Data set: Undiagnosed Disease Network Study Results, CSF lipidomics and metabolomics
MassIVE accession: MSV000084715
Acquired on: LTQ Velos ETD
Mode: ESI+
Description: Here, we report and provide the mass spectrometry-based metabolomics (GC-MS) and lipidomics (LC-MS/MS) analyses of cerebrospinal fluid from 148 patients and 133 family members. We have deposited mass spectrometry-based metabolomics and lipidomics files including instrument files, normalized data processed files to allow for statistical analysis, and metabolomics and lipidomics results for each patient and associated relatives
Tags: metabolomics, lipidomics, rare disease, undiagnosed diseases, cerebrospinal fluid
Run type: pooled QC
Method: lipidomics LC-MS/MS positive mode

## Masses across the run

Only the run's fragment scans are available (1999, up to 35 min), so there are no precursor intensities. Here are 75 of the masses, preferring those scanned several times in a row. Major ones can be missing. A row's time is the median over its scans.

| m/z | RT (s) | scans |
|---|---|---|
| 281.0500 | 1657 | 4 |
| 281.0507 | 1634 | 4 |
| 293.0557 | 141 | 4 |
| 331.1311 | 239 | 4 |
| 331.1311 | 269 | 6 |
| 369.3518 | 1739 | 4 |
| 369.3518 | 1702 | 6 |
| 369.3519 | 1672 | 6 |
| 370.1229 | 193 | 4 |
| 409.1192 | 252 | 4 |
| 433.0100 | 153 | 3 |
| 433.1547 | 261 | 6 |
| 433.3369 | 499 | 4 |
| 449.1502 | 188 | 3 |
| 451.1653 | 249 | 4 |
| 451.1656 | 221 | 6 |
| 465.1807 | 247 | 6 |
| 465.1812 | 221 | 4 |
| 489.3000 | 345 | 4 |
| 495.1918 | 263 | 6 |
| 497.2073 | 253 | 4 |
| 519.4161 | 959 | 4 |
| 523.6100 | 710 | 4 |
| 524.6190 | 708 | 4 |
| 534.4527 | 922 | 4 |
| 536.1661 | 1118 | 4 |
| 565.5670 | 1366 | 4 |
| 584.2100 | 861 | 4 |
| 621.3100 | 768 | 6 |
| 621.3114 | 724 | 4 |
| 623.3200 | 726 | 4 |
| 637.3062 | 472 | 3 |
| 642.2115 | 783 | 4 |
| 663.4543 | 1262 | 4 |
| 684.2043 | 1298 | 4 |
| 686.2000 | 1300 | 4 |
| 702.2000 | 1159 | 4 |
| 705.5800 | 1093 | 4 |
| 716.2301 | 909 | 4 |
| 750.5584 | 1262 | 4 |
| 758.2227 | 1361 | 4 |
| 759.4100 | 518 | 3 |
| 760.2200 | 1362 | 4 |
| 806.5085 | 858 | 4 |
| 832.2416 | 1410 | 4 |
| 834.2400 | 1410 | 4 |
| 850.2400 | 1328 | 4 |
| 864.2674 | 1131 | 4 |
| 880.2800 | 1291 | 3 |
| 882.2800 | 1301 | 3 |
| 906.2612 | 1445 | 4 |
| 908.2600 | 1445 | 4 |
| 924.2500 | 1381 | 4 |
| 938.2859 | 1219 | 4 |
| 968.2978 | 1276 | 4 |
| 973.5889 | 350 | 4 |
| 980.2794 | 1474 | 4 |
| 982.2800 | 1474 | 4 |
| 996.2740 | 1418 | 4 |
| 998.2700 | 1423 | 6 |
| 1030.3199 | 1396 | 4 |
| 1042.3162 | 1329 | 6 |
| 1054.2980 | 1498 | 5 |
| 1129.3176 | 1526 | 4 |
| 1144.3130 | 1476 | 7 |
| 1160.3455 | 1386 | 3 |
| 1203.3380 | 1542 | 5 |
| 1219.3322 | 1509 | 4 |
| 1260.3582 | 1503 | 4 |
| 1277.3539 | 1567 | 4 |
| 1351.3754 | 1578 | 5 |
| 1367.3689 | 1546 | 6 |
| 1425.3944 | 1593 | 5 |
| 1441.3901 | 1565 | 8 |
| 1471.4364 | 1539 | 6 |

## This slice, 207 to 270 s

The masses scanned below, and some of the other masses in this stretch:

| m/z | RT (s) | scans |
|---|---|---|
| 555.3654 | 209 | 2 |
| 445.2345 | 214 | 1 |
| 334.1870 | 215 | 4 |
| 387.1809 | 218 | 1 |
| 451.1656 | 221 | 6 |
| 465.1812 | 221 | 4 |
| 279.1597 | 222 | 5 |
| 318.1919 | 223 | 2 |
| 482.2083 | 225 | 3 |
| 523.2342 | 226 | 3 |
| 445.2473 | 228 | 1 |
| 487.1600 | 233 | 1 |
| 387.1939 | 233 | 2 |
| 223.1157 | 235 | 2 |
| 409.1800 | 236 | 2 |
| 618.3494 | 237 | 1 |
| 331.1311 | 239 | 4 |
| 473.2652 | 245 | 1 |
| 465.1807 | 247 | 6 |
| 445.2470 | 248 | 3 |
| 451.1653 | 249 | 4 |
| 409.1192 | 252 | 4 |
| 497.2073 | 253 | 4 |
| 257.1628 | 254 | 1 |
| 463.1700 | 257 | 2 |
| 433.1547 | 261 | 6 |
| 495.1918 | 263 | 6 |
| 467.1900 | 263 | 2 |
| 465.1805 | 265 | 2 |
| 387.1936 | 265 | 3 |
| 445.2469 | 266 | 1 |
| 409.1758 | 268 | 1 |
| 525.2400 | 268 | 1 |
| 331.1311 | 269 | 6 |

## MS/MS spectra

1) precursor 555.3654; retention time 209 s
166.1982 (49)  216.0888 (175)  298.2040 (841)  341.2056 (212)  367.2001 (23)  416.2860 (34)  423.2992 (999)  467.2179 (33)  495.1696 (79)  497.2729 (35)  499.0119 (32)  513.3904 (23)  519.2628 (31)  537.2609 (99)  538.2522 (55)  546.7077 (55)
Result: C29H51N2O8+; most likely C29H50N2O8 as [M+H]+. No structure assigned. This scan alone may not settle the call.

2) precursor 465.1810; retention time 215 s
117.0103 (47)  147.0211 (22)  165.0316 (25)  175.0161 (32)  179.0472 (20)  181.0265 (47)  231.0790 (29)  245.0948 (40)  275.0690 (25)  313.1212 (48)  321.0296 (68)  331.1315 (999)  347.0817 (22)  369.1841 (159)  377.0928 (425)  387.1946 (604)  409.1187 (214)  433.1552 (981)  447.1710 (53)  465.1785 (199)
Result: Precursor loses CH4O to 433.1552, C4H8 to 409.1187. Candidate ion formulas, none certain: C20H35O8P2+ 0.55. Top candidate: [M+H]+ of C20H34O8P2. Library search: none.

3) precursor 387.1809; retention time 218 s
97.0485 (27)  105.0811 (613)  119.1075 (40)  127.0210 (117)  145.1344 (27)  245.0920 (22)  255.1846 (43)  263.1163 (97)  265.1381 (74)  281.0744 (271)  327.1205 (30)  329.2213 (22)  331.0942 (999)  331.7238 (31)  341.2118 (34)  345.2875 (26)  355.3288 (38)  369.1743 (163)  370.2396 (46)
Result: Best ion formula, uncertain: C22H27O6+. This scan alone may not settle the call. Much of the strong signal is not assigned to this ion.

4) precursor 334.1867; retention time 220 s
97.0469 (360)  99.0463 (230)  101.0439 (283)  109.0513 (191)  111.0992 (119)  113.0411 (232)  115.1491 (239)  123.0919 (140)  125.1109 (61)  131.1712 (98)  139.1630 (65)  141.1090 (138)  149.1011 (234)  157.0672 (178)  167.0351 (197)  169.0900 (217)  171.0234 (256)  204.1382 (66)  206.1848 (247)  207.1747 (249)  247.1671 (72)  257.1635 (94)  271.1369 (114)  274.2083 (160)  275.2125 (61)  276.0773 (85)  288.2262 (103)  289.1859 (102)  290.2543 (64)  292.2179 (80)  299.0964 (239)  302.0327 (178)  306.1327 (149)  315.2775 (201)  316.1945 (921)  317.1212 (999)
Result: Best ion formula, uncertain: C15H28NO7+. This scan alone may not settle the call. Much of the strong signal is not assigned to this ion.

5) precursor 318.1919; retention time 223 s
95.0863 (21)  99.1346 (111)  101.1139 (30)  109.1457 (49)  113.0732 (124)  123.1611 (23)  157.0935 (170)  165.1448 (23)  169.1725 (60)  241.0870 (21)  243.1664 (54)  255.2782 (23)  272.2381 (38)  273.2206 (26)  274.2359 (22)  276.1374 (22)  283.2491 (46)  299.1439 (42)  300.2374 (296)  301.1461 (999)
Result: Best ion formula, uncertain: C15H28NO6+. This scan alone may not settle the call. Much of the strong signal is not assigned to this ion.

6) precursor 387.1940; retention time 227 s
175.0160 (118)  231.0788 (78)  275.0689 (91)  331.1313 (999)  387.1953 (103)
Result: Precursor loses C4H8 to 331.1313. Candidate ion formulas, none certain: C19H32O6P+ 0.17. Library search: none.

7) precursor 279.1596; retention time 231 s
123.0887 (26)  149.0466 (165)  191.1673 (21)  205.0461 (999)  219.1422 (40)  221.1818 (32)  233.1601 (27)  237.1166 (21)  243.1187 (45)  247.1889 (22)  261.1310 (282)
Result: The ion is C16H23O4+. This scan alone may not settle the call. Much of the strong signal is not assigned to this ion.

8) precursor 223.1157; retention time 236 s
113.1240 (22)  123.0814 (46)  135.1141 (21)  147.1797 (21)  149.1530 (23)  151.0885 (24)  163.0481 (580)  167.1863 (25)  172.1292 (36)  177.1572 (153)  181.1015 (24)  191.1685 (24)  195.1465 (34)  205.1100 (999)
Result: The ion is C13H19OS+. This scan alone may not settle the call. Much of the strong signal is not assigned to this ion.

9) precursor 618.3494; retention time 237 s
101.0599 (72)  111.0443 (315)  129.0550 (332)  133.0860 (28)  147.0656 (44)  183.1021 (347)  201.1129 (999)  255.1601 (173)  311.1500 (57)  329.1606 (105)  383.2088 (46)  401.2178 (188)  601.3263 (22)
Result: Likely (AA-BD)3 cyclic, O=C1CCCCC(=O)OCCCCOC(=O)CCCCC(=O)OCCCCOC(=O)CCCCC(=O)OCCCCO1 (C30H48O12, [M+NH4]+). Likely class: Carboxylic acids and derivatives.
Chance of each structure for C30H48O12 [M+NH4]+:
- (AA-BD)3 cyclic, O=C1CCCCC(=O)OCCCCOC(=O)CCCCC(=O)OCCCCOC(=O)CCCCC(=O)OCCCCO1: 0.82
- not listed: 0.18

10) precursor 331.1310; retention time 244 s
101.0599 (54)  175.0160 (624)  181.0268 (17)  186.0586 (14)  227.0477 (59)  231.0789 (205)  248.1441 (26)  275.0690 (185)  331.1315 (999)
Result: Precursor loses C4H8 to 275.0690. Best ion formula, uncertain: C15H24O6P+.
Chance of each structure for C15H23O6P [M+H]+:
- CCCCOP(=O)(OCC1(CO)COC1)Oc1ccccc1 (in silico): 0.15
- not listed: 0.85

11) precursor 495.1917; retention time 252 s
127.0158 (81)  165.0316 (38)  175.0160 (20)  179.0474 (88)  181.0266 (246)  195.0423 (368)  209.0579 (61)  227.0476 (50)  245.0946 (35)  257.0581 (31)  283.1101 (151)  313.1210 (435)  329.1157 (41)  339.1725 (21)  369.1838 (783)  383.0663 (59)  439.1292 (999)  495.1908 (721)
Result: Precursor loses C4H8 to 439.1292. Candidate ion formulas, none certain: C21H37O9P2+ 0.81. Top candidate: [M+H]+ of C21H36O9P2. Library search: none.

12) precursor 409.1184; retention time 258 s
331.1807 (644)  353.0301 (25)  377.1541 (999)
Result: Reads as metal adduct ion. This scan alone may not settle the call.

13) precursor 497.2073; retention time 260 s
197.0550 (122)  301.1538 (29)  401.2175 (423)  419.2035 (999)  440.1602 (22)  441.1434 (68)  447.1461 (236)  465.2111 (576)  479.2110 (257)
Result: Best ion formula, uncertain: C25H30ClN6O3+. This scan alone may not settle the call.

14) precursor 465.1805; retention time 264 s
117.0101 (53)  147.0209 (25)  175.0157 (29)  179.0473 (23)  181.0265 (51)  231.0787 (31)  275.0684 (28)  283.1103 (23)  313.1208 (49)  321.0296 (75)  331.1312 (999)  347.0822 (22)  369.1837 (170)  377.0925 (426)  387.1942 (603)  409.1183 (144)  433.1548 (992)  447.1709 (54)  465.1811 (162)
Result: Precursor loses CH4O to 433.1548, C4H8 to 409.1183. Candidate ion formulas, none certain: C20H35O8P2+ 0.81. Top candidate: [M+H]+ of C20H34O8P2. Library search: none.

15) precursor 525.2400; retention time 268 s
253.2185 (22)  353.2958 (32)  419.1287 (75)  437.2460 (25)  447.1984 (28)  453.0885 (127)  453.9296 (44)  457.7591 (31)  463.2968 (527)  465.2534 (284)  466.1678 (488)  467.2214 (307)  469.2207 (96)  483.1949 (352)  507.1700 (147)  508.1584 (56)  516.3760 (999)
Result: Precursor loses C3H6 to 483.1949, C3H9N to 466.1678. No confident formula. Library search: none.

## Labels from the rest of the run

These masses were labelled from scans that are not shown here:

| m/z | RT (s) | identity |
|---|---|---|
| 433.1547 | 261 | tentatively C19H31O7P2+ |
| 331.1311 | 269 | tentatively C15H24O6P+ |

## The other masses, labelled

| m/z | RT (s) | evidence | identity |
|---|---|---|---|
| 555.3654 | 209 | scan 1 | probably C29H50N2O8 [M+H]+ |
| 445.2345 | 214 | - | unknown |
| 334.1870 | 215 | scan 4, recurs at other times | tentatively C15H28NO7+ (the spectrum may be mixed) (perhaps background, or a peak's tail) |
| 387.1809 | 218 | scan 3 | tentatively C22H27O6+ (the spectrum may be mixed) |
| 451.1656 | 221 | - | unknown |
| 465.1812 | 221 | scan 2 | unknown |
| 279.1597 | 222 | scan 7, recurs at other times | probably C16H23O4+ (the spectrum may be mixed) (perhaps background, or a peak's tail) |
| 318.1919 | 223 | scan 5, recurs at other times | tentatively C15H28NO6+ (the spectrum may be mixed) (perhaps background, or a peak's tail) |
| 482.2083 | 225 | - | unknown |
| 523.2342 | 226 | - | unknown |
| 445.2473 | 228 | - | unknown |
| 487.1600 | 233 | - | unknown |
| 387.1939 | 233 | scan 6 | unknown |
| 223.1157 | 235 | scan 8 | probably C13H19OS+ (the spectrum may be mixed) |
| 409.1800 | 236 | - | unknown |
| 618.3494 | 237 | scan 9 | likely (AA-BD)3 cyclic, C30H48O12 [M+NH4]+, usually a lab contaminant |
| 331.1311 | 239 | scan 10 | tentatively C15H24O6P+ |
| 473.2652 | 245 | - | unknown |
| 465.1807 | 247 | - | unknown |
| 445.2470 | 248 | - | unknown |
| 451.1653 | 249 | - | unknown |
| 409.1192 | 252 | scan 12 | probably a metal adduct ion |
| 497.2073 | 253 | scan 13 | tentatively C25H30ClN6O3+ |
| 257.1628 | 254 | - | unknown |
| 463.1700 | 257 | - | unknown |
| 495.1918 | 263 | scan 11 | unknown |
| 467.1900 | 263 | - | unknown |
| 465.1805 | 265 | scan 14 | unknown |
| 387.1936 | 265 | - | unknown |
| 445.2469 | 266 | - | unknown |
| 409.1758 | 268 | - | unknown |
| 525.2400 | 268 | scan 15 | unknown |